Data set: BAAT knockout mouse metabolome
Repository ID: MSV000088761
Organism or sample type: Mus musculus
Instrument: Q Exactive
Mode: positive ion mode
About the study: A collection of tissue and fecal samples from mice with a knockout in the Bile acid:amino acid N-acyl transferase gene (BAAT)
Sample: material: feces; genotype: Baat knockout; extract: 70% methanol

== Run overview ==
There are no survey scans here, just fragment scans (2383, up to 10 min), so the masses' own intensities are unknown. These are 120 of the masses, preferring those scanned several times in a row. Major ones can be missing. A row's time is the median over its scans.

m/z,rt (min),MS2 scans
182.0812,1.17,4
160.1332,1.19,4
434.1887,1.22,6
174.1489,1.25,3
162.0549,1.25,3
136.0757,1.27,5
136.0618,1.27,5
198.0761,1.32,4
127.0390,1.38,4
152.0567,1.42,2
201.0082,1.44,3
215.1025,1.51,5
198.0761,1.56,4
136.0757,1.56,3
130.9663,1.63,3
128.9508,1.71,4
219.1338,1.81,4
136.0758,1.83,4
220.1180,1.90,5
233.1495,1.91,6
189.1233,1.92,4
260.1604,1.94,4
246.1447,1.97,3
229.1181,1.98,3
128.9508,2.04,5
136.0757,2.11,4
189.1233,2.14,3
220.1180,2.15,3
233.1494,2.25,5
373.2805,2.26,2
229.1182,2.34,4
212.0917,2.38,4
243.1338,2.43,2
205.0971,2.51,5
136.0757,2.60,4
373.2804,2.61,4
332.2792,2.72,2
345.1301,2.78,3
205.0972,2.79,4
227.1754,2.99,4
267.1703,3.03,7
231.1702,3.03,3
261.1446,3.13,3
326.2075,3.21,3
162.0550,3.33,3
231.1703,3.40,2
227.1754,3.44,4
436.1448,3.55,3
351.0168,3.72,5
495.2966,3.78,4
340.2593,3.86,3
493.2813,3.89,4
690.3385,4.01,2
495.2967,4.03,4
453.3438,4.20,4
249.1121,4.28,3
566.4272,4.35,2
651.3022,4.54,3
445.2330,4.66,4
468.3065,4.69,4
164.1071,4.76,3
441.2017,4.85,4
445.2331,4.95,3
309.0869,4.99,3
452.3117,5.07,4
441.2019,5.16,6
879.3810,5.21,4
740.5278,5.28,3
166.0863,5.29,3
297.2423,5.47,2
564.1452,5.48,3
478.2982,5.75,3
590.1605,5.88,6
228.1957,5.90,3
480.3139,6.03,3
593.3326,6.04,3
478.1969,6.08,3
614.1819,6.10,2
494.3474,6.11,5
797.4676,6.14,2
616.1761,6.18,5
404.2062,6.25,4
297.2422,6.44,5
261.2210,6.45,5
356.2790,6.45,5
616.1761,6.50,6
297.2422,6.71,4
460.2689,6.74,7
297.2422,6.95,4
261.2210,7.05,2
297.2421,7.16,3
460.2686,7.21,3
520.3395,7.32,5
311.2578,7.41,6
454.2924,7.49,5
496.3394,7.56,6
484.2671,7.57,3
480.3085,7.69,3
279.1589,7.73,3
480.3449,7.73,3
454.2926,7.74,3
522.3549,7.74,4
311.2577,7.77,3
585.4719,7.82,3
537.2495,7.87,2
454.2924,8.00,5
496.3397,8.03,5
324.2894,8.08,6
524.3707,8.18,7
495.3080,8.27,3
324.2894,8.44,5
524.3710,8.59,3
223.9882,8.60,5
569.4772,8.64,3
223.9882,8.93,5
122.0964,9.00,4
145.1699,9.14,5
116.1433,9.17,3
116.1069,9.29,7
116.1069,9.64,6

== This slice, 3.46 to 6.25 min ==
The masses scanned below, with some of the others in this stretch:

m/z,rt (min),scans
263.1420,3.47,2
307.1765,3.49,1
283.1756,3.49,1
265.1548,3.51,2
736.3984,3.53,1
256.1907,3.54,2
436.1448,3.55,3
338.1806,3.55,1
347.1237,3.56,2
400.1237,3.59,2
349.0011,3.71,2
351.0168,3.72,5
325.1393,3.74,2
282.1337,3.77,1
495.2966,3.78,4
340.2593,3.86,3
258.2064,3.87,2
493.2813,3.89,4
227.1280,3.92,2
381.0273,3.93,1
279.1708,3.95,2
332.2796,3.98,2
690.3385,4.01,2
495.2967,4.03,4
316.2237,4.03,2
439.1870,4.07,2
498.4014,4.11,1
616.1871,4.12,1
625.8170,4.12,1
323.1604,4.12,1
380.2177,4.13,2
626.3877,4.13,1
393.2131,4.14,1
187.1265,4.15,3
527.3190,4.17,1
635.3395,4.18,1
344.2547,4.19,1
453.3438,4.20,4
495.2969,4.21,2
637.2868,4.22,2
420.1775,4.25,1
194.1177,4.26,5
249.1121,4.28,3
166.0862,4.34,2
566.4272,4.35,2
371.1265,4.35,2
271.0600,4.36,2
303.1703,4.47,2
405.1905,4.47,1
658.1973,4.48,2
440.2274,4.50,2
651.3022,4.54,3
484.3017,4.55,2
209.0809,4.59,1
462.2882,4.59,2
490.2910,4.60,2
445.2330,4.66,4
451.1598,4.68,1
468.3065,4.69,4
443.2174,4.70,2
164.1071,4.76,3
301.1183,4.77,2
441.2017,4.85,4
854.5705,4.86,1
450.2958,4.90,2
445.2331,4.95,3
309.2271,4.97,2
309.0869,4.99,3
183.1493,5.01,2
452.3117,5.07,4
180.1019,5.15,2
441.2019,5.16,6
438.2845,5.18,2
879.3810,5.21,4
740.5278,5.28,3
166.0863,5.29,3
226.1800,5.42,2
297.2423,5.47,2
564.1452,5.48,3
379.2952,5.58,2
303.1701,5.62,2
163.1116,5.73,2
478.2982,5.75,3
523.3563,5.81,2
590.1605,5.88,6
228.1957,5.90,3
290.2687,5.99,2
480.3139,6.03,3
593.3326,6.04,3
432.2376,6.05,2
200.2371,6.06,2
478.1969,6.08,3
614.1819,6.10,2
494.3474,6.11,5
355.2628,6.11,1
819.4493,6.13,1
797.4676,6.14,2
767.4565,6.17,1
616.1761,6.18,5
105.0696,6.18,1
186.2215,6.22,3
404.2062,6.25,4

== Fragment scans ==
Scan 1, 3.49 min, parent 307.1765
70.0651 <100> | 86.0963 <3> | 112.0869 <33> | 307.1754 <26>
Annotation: Formula candidates: C15H23N4O3+ 0.83. If right, neutral C15H22N4O3, [M+H]+. Assuming C15H23N4O3+: fragments: 112.0869 C5H10N3+, 70.0651 C4H8N+.

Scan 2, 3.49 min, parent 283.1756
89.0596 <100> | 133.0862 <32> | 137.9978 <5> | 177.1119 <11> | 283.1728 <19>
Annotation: Best structure, with high confidence: Hexaethylene glycol, OCCOCCOCCOCCOCCOCCO (C12H26O7, [M+H]+). Confidence 0.94. Likely class: Organooxygen compounds.
Peaks: 283.1728 C12H27O7+ (precursor); 177.1119 C8H17O4+; 133.0862 C6H13O3+; 89.0596 C4H9O2+
Chance of each structure for C12H26O7 [M+H]+: Hexaethylene glycol, OCCOCCOCCOCCOCCOCCO, p=0.94; none of these, p=0.06

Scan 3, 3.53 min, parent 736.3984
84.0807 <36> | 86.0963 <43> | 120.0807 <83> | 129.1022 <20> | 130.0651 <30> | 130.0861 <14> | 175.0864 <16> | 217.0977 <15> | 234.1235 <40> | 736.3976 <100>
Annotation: Likely formula C33H53N9O10 ([M+H]+, ion C33H54N9O10+). Confidence 0.86.
Peaks: 736.3976 C33H54N9O10+ (precursor); 234.1235 C12H16N3O2+; 217.0977 C12H13N2O2+; 175.0864 C10H11N2O+; 130.0861 C6H12NO2+; 130.0651 C9H8N+; 129.1022 C6H13N2O+; 120.0807 C8H10N+; 86.0963 C5H12N+; 84.0807 C5H10N+
Chance of each structure for C33H53N9O10 [M+H]+: CC(C)CC(NC(=O)C(Cc1ccccc1)NC(=O)C(N)CC(N)=O)C(=O)NC(C)C(=O)NCC(=O)NC(CO)C(=O)NC(CCCCN)C(=O)O (in silico), p=0.16; none of these, p=0.84

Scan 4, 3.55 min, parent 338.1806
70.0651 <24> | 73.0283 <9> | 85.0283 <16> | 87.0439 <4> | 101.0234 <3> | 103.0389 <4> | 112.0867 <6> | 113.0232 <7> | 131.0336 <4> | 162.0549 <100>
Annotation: Low-mass fragments fit 113.0232 C5H5O3+, 112.0867 C5H10N3+, 85.0283 C4H5O2+, 73.0283 C3H5O2+, 70.0651 C4H8N+. Often a marker: 70.0651 (proline immonium); isomers are possible.

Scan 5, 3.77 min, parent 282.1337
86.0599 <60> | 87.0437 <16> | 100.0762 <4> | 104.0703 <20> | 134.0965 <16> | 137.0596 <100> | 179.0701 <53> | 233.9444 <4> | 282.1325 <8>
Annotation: The ion is C14H20NO5+. Confidence 1.00.
Peaks: 282.1325 C14H20NO5+ (precursor); 179.0701 C10H11O3+; 137.0596 C8H9O2+; 134.0965 C9H12N+; 104.0703 C4H10NO2+; 87.0437 C4H7O2+; 86.0599 C4H8NO+

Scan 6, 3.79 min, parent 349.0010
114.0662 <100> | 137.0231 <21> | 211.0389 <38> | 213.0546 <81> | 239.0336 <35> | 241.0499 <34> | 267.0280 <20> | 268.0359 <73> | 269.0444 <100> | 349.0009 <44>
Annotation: Likely formula C15H8O8S ([M+H]+, ion C15H9O8S+). Confidence 0.95.
Peaks: 349.0009 C15H9O8S+ (precursor); 269.0444 C15H9O5+; 268.0359 C15H8O5+•; 241.0499 C14H9O4+; 213.0546 C13H9O3+; 211.0389 C13H7O3+; 137.0231 C7H5O3+

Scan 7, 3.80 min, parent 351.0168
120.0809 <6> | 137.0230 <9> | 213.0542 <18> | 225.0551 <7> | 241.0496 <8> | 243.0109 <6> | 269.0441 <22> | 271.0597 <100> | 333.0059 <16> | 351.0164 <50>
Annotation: Likely formula C15H10O8S ([M+H]+, ion C15H11O8S+). Confidence 0.97.
Peaks: 351.0164 C15H11O8S+ (precursor); 333.0059 C15H9O7S+; 271.0597 C15H11O5+; 269.0441 C15H9O5+; 243.0109 C13H7O3S+; 241.0496 C14H9O4+; 225.0551 C14H9O3+; 213.0542 C13H9O3+; 137.0230 C7H5O3+

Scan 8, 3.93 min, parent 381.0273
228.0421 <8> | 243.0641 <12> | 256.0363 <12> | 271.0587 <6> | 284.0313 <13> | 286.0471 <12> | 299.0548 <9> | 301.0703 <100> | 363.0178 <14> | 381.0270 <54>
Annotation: Likely formula C16H12O9S ([M+H]+, ion C16H13O9S+). Confidence 0.99.
Peaks: 381.0270 C16H13O9S+ (precursor); 363.0178 C16H11O8S+; 301.0703 C16H13O6+; 299.0548 C16H11O6+; 286.0471 C15H10O6+•; 284.0313 C15H8O6+•; 256.0363 C14H8O5+•; 243.0641 C14H11O4+
Chance of each structure for C16H12O9S [M+H]+: COc1cc(O)c2c(=O)c(S(=O)(=O)O)c(-c3ccc(O)c(O)c3)oc2c1, p=0.18; none of these, p=0.82

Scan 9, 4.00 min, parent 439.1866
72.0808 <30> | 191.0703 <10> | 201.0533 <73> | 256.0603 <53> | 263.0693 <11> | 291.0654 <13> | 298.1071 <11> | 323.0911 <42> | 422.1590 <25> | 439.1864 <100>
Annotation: Likely formula C24H26N2O6 ([M+H]+, ion C24H27N2O6+). Confidence 0.84.
Peaks: 439.1864 C24H27N2O6+ (precursor); 422.1590 C24H24NO6+; 323.0911 C19H15O5+; 298.1071 C17H16NO4+; 291.0654 C18H11O4+; 263.0693 C17H11O3+; 256.0603 C14H10NO4+; 191.0703 C11H11O3+; 72.0808 C4H10N+

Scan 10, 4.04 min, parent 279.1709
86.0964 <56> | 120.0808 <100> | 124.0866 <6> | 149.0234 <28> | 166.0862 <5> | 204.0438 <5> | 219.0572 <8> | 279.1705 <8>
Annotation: Likely formula C15H22N2O3 ([M+H]+, ion C15H23N2O3+). Confidence 0.94. Likely class: Carboxylic acids and derivatives.
Peaks: 279.1705 C15H23N2O3+ (precursor); 166.0862 C9H12NO2+; 149.0234 C8H5O3+; 120.0808 C8H10N+; 86.0964 C5H12N+
Chance of each structure for C15H22N2O3 [M+H]+: H-Leu-Phe-OH, CC(C)CC(N)C(=O)NC(Cc1ccccc1)C(=O)O, p=0.12; H-Phe-Leu-OH, CC(C)CC(NC(=O)C(N)Cc1ccccc1)C(=O)O, p=0.06; H-Ile-Phe, CCC(C)C(N)C(=O)NC(Cc1ccccc1)C(=O)O, p=0.05; Phenylalanylisoleucine, CCC(C)C(NC(=O)C(N)Cc1ccccc1)C(=O)O, p=0.03; none of these, p=0.74

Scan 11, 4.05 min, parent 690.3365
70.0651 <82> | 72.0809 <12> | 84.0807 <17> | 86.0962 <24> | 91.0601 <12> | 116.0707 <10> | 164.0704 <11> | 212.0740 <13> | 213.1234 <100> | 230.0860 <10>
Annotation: Likely formula C30H51N5O11S ([M+H]+, ion C30H52N5O11S+). Confidence 0.87.
Peaks: 230.0860 C6H16NO8+; 213.1234 C10H17N2O3+; 212.0740 C10H14NO2S+; 164.0704 C9H10NO2+; 116.0707 C5H10NO2+; 86.0962 C5H12N+; 84.0807 C5H10N+; 72.0809 C4H10N+; 70.0651 C4H8N+
Chance of each structure for C30H51N5O11S [M+H]+: CSCCC(NCC(=O)C(O)C(O)C(O)CO)C(=O)NC(C)C(=O)NC(CC(C)C)C(=O)N1CCCC1C(=O)N1CCCC1C(=O)O (in silico), p=0.20; none of these, p=0.80

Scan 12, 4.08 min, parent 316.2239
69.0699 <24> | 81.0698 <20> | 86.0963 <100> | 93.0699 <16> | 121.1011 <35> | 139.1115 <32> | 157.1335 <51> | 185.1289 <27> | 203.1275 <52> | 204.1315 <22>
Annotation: Likely formula C15H29N3O4 ([M+H]+, ion C15H30N3O4+). Confidence 0.82.
Peaks: 203.1275 C10H19O4+; 185.1289 C9H17N2O2+; 157.1335 C8H17N2O+; 139.1115 C9H15O+; 121.1011 C9H13+; 93.0699 C7H9+; 86.0963 C5H12N+; 81.0698 C6H9+; 69.0699 C5H9+

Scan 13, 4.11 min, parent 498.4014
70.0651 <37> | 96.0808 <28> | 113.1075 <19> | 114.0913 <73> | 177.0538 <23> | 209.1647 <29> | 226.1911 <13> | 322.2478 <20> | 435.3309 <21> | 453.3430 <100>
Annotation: Precursor loses C2H7N to 453.3430. Low-mass fragments fit 114.0913 C6H12NO+, 113.1075 C6H13N2+, 96.0808 C6H10N+, 70.0651 C4H8N+. Often a marker: 70.0651 (proline immonium); isomers are possible. Formula candidates: C26H52N5O4+ 0.26.

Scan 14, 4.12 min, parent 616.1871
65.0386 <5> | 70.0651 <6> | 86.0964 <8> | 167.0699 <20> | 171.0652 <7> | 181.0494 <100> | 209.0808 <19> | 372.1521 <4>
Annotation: Likely formula C26H30O16 ([M+NH4]+, ion C26H34NO16+). Confidence 0.94.
Peaks: 209.0808 C11H13O4+; 181.0494 C9H9O4+; 171.0652 C8H11O4+; 167.0699 C9H11O3+; 65.0386 C5H5+

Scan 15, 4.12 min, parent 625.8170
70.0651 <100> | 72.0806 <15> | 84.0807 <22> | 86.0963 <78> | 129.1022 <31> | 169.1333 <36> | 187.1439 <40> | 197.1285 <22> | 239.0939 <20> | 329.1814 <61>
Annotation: Low-mass fragments fit 169.1333 C9H17N2O+, 129.1022 C6H13N2O+, 86.0963 C5H12N+, 84.0807 C5H10N+, 72.0806 C4H10N+, 70.0651 C4H8N+. Often a marker: 86.0963 (leucine or isoleucine immonium), 84.0807 (lysine or pipecolate immonium), 70.0651 (proline immonium); isomers are possible.

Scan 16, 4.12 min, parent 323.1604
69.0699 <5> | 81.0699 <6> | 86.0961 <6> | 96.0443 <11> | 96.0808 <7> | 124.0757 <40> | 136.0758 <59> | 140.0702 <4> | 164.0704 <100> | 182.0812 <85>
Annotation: Best ion formula, uncertain: C16H23N2O5+. Confidence 0.51.
Peaks: 182.0812 C9H12NO3+; 164.0704 C9H10NO2+; 136.0758 C8H10NO+; 124.0757 C7H10NO+; 96.0808 C6H10N+; 96.0443 C5H6NO+; 86.0961 C5H12N+; 81.0699 C6H9+; 69.0699 C5H9+

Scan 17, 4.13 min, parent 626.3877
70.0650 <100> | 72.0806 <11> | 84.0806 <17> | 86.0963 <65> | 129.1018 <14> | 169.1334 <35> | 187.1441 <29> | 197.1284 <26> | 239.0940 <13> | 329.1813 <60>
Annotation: Best ion formula, uncertain: C29H52N7O8+. This scan alone may not settle the call. Confidence 0.68.
Peaks: 329.1813 C14H25N4O5+; 239.0940 C15H13NO2+•; 197.1284 C10H17N2O2+; 187.1441 C9H19N2O2+; 169.1334 C9H17N2O+; 129.1018 C6H13N2O+; 86.0963 C5H12N+; 84.0806 C5H10N+; 72.0806 C4H10N+; 70.0650 C4H8N+

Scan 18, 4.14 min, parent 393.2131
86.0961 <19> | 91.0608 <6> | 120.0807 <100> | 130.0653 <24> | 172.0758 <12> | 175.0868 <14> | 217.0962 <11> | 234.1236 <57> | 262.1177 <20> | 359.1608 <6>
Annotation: [M+H]+ of C19H28N4O5; a weak lead is Asn-Phe-Leu, CC(C)CC(NC(=O)C(Cc1ccccc1)NC(=O)C(N)CC(N)=O)C(=O)O or something close to it. Confidence 0.52. Likely class: Polypeptides.
Peaks: 262.1177 C13H16N3O3+; 234.1236 C12H16N3O2+; 217.0962 C12H13N2O2+; 175.0868 C10H11N2O+; 172.0758 C11H10NO+; 130.0653 C9H8N+; 120.0807 C8H10N+; 86.0961 C5H12N+
Chance of each structure for C19H28N4O5 [M+H]+: Asn-Phe-Leu, CC(C)CC(NC(=O)C(Cc1ccccc1)NC(=O)C(N)CC(N)=O)C(=O)O, p=0.32; Asn-Phe-Ile, CCC(C)C(NC(=O)C(Cc1ccccc1)NC(=O)C(N)CC(N)=O)C(=O)O, p=0.09; none of these, p=0.59

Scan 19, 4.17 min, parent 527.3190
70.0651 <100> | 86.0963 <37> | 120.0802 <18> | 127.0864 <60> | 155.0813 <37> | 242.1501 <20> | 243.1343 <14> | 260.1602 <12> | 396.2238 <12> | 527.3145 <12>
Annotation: Likely formula C24H42N6O7 ([M+H]+, ion C24H43N6O7+). Confidence 0.84. Likely class: Polypeptides.
Peaks: 527.3145 C24H43N6O7+ (precursor); 396.2238 C18H30N5O5+; 260.1602 C11H22N3O4+; 242.1501 C11H20N3O3+; 155.0813 C7H11N2O2+; 127.0864 C6H11N2O+; 120.0802 C8H10N+; 86.0963 C5H12N+; 70.0651 C4H8N+

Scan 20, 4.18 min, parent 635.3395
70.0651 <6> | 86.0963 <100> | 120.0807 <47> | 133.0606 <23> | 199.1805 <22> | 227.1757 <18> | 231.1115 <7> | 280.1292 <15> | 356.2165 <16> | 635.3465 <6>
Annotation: Likely formula C30H46N6O9 ([M+H]+, ion C30H47N6O9+). Confidence 0.85.
Peaks: 635.3465 C30H47N6O9+ (precursor); 356.2165 C15H28N6O4+•; 280.1292 C13H18N3O4+; 227.1757 C12H23N2O2+; 199.1805 C11H23N2O+; 133.0606 C4H9N2O3+; 120.0807 C8H10N+; 86.0963 C5H12N+; 70.0651 C4H8N+

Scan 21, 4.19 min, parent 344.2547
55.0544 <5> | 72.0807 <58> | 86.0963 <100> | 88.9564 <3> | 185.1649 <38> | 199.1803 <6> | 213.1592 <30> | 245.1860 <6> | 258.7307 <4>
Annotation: Likely formula C17H33N3O4 ([M+H]+, ion C17H34N3O4+). Confidence 0.98. Likely class: Polypeptides.
Peaks: 245.1860 C12H25N2O3+; 213.1592 C11H21N2O2+; 199.1803 C11H23N2O+; 185.1649 C10H21N2O+; 86.0963 C5H12N+; 72.0807 C4H10N+; 55.0544 C4H7+
Chance of each structure for C17H33N3O4 [M+H]+: Val-Ile-Ile, CCC(C)C(NC(=O)C(NC(=O)C(N)C(C)C)C(C)CC)C(=O)O, p=0.06; Val-Ile-Leu, CCC(C)C(NC(=O)C(N)C(C)C)C(=O)NC(CC(C)C)C(=O)O, p=0.04; Val-Leu-Ile, CCC(C)C(NC(=O)C(CC(C)C)NC(=O)C(N)C(C)C)C(=O)O, p=0.03; none of these, p=0.87

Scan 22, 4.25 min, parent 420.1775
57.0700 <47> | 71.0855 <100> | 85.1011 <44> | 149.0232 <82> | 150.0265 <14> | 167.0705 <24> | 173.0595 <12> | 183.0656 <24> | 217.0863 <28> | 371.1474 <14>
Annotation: Low-mass fragments fit 167.0705 C9H11O3+, 85.1011 C6H13+, 71.0855 C5H11+, 57.0700 C4H9+.

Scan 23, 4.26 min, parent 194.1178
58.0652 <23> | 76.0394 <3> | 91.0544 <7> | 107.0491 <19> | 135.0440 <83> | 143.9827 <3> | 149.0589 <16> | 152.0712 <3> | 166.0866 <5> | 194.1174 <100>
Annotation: [M]+ of C11H16NO2; best candidate, uncertain: (4-carboxyphenyl)methyl-trimethylazanium, C[N+](C)(C)Cc1ccc(C(=O)O)cc1. Confidence 0.55.
Peaks: 194.1174 C11H16NO2+ (precursor); 166.0866 C9H12NO2+; 149.0589 C9H9O2+; 135.0440 C8H7O2+; 107.0491 C7H7O+; 91.0544 C7H7+; 58.0652 C3H8N+
Chance of each structure for C11H16NO2 [M]+: (4-carboxyphenyl)methyl-trimethylazanium, C[N+](C)(C)Cc1ccc(C(=O)O)cc1, p=0.55; (3-carboxyphenyl)methyl-trimethylazanium, C[N+](C)(C)Cc1cccc(C(=O)O)c1, p=0.06; none of these, p=0.39

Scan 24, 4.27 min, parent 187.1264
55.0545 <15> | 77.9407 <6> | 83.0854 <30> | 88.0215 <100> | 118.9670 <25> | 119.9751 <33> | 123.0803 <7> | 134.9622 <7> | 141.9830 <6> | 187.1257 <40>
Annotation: [M+H]+ of C9H18N2S, probably 3-cyclohexyl-1,1-dimethylthiourea, CN(C)C(=S)NC1CCCCC1. Confidence 0.71.
Peaks: 187.1257 C9H19N2S+ (precursor); 88.0215 C3H6NS+; 83.0854 C6H11+; 55.0545 C4H7+
Chance of each structure for C9H18N2S [M+H]+: 3-cyclohexyl-1,1-dimethylthiourea, CN(C)C(=S)NC1CCCCC1, p=0.71; none of these, p=0.29

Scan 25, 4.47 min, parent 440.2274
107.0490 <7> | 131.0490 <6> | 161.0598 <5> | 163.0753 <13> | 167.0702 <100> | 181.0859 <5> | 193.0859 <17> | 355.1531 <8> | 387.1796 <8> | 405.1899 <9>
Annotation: [M+NH4]+ of C22H30O8; best candidate, uncertain: 5,5'-Dimethoxysecoisolariciresinol, COc1cc(CC(CO)C(CO)Cc2cc(OC)c(O)c(OC)c2)cc(OC)c1O. Confidence 0.53. Likely class: Dibenzylbutane lignans.
Peaks: 405.1899 C22H29O7+; 387.1796 C22H27O6+; 355.1531 C21H23O5+; 193.0859 C11H13O3+; 181.0859 C10H13O3+; 167.0702 C9H11O3+; 163.0753 C10H11O2+; 161.0598 C10H9O2+; 131.0490 C9H7O+; 107.0490 C7H7O+
Chance of each structure for C22H30O8 [M+NH4]+: 5,5'-Dimethoxysecoisolariciresinol, COc1cc(CC(CO)C(CO)Cc2cc(OC)c(O)c(OC)c2)cc(OC)c1O, p=0.53; none of these, p=0.47

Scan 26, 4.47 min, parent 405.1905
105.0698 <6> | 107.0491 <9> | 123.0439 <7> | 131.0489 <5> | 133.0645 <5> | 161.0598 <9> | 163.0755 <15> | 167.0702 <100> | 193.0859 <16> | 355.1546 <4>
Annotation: Appears at about the same time as scan 25, and together they fit one molecule, C22H30O8, as [M+NH4]+ there and [M+H-H2O]+ here. That would make the ion C22H29O7+.
Peaks: 355.1546 C21H23O5+; 193.0859 C11H13O3+; 167.0702 C9H11O3+; 163.0755 C10H11O2+; 161.0598 C10H9O2+; 133.0645 C9H9O+; 131.0489 C9H7O+; 123.0439 C7H7O2+; 107.0491 C7H7O+; 105.0698 C8H9+

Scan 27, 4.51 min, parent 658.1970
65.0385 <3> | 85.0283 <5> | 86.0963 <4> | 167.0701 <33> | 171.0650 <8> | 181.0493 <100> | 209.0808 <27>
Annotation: Best ion formula, uncertain: C28H36NO17+. Confidence 0.74.
Peaks: 209.0808 C11H13O4+; 181.0493 C9H9O4+; 171.0650 C8H11O4+; 167.0701 C9H11O3+; 85.0283 C4H5O2+

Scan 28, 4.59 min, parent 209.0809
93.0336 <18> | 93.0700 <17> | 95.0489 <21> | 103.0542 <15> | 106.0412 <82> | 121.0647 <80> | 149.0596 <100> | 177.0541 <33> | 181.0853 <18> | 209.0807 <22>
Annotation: Level 4: C11H13O4+.
Peaks: 209.0807 C11H13O4+ (precursor); 181.0853 C10H13O3+; 177.0541 C10H9O3+; 149.0596 C9H9O2+; 121.0647 C8H9O+; 106.0412 C7H6O+•; 103.0542 C8H7+; 95.0489 C6H7O+; 93.0700 C7H9+; 93.0336 C6H5O+

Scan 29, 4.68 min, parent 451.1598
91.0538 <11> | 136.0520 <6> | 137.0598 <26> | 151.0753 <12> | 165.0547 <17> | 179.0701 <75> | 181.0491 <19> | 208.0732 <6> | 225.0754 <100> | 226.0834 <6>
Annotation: The ion is C22H27O10+. Confidence 0.99.
Peaks: 225.0754 C11H13O5+; 181.0491 C9H9O4+; 179.0701 C10H11O3+; 165.0547 C9H9O3+; 151.0753 C9H11O2+; 137.0598 C8H9O2+; 91.0538 C7H7+

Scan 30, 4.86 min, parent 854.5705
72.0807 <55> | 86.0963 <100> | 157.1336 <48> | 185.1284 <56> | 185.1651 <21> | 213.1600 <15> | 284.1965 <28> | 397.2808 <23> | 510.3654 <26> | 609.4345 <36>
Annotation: Likely formula C41H75N9O10 ([M+H]+, ion C41H76N9O10+). Confidence 0.95. Likely class: Carboxylic acids and derivatives.
Peaks: 510.3654 C26H48N5O5+; 284.1965 C14H26N3O3+; 213.1600 C11H21N2O2+; 185.1651 C10H21N2O+; 185.1284 C9H17N2O2+; 157.1336 C8H17N2O+; 86.0963 C5H12N+; 72.0807 C4H10N+

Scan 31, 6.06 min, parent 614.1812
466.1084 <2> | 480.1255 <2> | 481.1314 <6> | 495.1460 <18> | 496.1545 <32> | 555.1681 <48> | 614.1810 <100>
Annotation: Formula candidates: C21H38NNaO16P+ 0.20.

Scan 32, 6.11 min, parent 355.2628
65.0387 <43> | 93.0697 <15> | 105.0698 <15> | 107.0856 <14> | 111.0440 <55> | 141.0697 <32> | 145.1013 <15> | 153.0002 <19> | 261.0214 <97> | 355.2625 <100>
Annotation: Best ion formula, uncertain: C24H35O2+. Confidence 0.71.
Peaks: 355.2625 C24H35O2+ (precursor); 145.1013 C11H13+; 141.0697 C11H9+; 111.0440 C6H7O2+; 107.0856 C8H11+; 105.0698 C8H9+; 93.0697 C7H9+; 65.0387 C5H5+

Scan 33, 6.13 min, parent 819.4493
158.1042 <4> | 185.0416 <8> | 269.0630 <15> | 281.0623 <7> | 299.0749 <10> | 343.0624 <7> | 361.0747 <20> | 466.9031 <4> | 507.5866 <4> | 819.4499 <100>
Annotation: Likely formula C42H68O14 ([M+Na]+, ion C42H68NaO14+). Confidence 0.95. Likely class: Prenol lipids.
Peaks: 819.4499 C42H68NaO14+ (precursor); 361.0747 C12H18NaO11+; 343.0624 C12H16NaO10+; 299.0749 C13H15O8+; 281.0623 C11H14NaO7+; 269.0630 C10H14NaO7+; 185.0416 C6H10NaO5+
Chance of each structure for C42H68O14 [M+Na]+: Soyasaponin III, CC1(C)CC(O)C2(C)CCC3(C)C(=CCC4C5(C)CCC(OC6OC(C(=O)O)C(O)C(O)C6OC6OC(CO)C(O)C(O)C6O)C(C)(CO)C5CCC43C)C2C1, p=0.47; CC1(C)CCC2(CO)C(O)CC3(C)C(=CCC4C5(C)CCC(OC6OC(C(=O)O)C(O)C(O)C6OC6OC(CO)C(O)C(O)C6O)C(C)(C)C5CCC43C)C2C1, p=0.05; CC1(C)CCC2(C(=O)O)CCC3(C)C(CCC4C5(C)CCCC(C)(OC6OC(C(=O)O)C(O)C(O)C6OC6OC(CO)C(O)C(O)C6O)C5CCC43C)C2(C)C1, p=0.04; none of these, p=0.44

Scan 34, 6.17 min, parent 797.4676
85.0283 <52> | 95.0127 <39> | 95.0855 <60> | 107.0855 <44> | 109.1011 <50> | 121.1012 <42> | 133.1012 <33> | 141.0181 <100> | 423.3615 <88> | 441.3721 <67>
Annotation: Comes out with scan 33, and together they fit one molecule, C42H68O14, as [M+Na]+ there and [M+H]+ here. [M+H]+ of C42H68O14; a weak lead is Soyasaponin III, CC1(C)CC(O)C2(C)CCC3(C)C(=CCC4C5(C)CCC(OC6OC(C(=O)O)C(O)C(O)C6OC6OC(CO)C(O)C(O)C6O)C(C)(CO)C5CCC43C)C2C1 or something close to it. Confidence 0.52.
Peaks: 441.3721 C30H49O2+; 423.3615 C30H47O+; 141.0181 C6H5O4+; 133.1012 C10H13+; 121.1012 C9H13+; 109.1011 C8H13+; 107.0855 C8H11+; 95.0855 C7H11+; 95.0127 C5H3O2+; 85.0283 C4H5O2+
Chance of each structure for C42H68O14 [M+H]+: Soyasaponin III, CC1(C)CC(O)C2(C)CCC3(C)C(=CCC4C5(C)CCC(OC6OC(C(=O)O)C(O)C(O)C6OC6OC(CO)C(O)C(O)C6O)C(C)(CO)C5CCC43C)C2C1, p=0.29; none of these, p=0.71

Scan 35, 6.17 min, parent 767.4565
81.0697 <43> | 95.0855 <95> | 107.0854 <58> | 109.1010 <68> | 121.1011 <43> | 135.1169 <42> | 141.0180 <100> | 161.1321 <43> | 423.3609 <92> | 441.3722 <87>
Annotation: [M+H]+ of C41H66O13; probably Soyasaponin IV, CC1(C)CC(O)C2(C)CCC3(C)C(=CCC4C5(C)CCC(OC6OC(C(=O)O)C(O)C(O)C6OC6OCC(O)C(O)C6O)C(C)(CO)C5CCC43C)C2C1 or a near isomer. Confidence 0.90.
Peaks: 441.3722 C30H49O2+; 423.3609 C30H47O+; 161.1321 C12H17+; 141.0180 C6H5O4+; 135.1169 C10H15+; 121.1011 C9H13+; 109.1010 C8H13+; 107.0854 C8H11+; 95.0855 C7H11+; 81.0697 C6H9+
Chance of each structure for C41H66O13 [M+H]+: Soyasaponin IV, CC1(C)CC(O)C2(C)CCC3(C)C(=CCC4C5(C)CCC(OC6OC(C(=O)O)C(O)C(O)C6OC6OCC(O)C(O)C6O)C(C)(CO)C5CCC43C)C2C1, p=0.18; none of these, p=0.82

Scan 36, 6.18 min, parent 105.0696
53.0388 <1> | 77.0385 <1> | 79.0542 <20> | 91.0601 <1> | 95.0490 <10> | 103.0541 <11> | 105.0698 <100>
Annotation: The ion is C8H9+.

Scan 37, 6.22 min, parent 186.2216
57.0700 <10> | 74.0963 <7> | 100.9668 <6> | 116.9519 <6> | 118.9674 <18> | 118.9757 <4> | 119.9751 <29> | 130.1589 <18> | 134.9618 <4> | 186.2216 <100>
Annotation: The ion is C12H28N+.

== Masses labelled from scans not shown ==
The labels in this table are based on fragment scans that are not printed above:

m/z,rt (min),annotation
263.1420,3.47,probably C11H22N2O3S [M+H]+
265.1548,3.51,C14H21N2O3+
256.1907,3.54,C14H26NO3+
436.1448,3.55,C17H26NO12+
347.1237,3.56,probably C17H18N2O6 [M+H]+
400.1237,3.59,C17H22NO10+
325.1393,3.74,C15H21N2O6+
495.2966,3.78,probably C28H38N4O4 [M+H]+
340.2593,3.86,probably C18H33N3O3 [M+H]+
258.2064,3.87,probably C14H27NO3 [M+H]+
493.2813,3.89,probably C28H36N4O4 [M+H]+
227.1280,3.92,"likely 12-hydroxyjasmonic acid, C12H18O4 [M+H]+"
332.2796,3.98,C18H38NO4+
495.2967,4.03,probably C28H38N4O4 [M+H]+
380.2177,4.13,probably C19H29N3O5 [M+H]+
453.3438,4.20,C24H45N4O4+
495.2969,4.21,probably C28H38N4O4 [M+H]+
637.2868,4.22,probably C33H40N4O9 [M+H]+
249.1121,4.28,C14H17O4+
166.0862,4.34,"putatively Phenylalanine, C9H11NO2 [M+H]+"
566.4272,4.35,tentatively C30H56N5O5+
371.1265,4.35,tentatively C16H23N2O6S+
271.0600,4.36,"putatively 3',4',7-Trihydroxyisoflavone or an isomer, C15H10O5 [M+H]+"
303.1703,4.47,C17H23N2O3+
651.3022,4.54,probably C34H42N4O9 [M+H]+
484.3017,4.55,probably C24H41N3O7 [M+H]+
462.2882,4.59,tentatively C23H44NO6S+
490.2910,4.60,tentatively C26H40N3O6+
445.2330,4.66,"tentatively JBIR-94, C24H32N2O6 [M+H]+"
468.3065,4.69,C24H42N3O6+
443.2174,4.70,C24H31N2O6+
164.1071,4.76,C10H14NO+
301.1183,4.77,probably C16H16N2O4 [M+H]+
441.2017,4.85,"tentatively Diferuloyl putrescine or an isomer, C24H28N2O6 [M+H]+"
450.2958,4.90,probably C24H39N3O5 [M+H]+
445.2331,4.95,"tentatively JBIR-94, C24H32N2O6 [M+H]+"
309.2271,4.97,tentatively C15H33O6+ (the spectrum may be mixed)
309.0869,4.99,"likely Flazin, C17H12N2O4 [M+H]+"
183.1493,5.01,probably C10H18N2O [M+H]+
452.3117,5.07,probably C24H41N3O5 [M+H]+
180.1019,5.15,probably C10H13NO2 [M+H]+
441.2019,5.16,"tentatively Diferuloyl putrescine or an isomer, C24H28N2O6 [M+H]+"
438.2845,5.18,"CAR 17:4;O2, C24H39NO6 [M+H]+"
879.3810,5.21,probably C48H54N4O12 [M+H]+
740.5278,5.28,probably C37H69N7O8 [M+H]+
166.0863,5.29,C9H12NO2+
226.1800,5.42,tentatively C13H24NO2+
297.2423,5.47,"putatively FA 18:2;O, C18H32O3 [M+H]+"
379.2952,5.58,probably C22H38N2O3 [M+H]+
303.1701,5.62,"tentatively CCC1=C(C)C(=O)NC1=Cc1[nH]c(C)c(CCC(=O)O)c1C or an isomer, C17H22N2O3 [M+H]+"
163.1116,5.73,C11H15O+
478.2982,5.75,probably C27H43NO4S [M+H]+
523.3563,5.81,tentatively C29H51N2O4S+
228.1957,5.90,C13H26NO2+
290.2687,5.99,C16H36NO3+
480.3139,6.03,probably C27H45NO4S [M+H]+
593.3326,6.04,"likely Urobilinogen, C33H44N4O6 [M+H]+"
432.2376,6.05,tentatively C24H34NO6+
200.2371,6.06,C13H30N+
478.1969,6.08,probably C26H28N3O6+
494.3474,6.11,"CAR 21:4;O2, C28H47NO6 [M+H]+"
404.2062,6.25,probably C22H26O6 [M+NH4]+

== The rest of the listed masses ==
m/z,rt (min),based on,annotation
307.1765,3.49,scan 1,unknown
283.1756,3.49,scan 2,"Hexaethylene glycol, C12H26O7 [M+H]+, usually a lab contaminant"
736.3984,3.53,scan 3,probably C33H53N9O10 [M+H]+
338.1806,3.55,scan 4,unknown
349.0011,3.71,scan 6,probably C15H8O8S [M+H]+
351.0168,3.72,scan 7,probably C15H10O8S [M+H]+
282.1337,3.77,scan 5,C14H20NO5+
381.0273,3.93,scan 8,probably C16H12O9S [M+H]+
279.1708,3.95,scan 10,probably C15H22N2O3 [M+H]+
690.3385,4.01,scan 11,probably C30H51N5O11S [M+H]+
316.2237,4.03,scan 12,probably C15H29N3O4 [M+H]+
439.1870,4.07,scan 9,probably C24H26N2O6 [M+H]+
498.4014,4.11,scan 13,unknown
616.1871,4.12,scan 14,probably C26H30O16 [M+NH4]+
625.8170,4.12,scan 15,unknown
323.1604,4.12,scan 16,tentatively C16H23N2O5+
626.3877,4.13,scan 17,tentatively C29H52N7O8+
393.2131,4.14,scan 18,"tentatively Asn-Phe-Leu or an isomer, C19H28N4O5 [M+H]+"
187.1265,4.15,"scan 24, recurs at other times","likely 3-cyclohexyl-1,1-dimethylthiourea, C9H18N2S [M+H]+ (perhaps background, or a peak's tail)"
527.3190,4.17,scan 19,probably C24H42N6O7 [M+H]+
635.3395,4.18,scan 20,probably C30H46N6O9 [M+H]+
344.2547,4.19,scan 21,probably C17H33N3O4 [M+H]+
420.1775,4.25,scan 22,unknown
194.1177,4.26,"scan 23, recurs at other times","tentatively (4-carboxyphenyl)methyl-trimethylazanium, C11H16NO2 [M]+, usually a lab contaminant (perhaps background, or a peak's tail)"
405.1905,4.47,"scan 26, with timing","probably [M+H-H2O]+ of the molecule that gives 440.2274 (tentatively 5,5'-Dimethoxysecoisolariciresinol)"
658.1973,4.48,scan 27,tentatively C28H36NO17+
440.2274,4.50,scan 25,"tentatively 5,5'-Dimethoxysecoisolariciresinol, C22H30O8 [M+NH4]+"
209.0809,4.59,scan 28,C11H13O4+
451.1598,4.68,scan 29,C22H27O10+
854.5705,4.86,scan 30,probably C41H75N9O10 [M+H]+
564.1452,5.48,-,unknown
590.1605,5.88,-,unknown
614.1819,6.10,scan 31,unknown
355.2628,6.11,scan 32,tentatively C24H35O2+
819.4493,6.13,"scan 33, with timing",probably [M+Na]+ of the molecule that gives 797.4676 (tentatively Soyasaponin III or an isomer)
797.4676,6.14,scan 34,"tentatively Soyasaponin III or an isomer, C42H68O14 [M+H]+"
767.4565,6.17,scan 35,"likely Soyasaponin IV or an isomer, C41H66O13 [M+H]+"
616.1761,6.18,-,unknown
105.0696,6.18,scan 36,probably C8H9+
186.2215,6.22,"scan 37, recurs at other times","probably C12H28N+ (perhaps background, or a peak's tail)"

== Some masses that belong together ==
- At 4.50 min, 2 masses probably come from one molecule, tentatively 5,5'-Dimethoxysecoisolariciresinol (C22H30O8): 440.2274 [M+NH4]+ and 405.1905 [M+H-H2O]+.
- At 6.14 min, 2 masses probably come from one molecule, tentatively Soyasaponin III or an isomer (C42H68O14): 797.4676 [M+H]+ and 819.4493 [M+Na]+.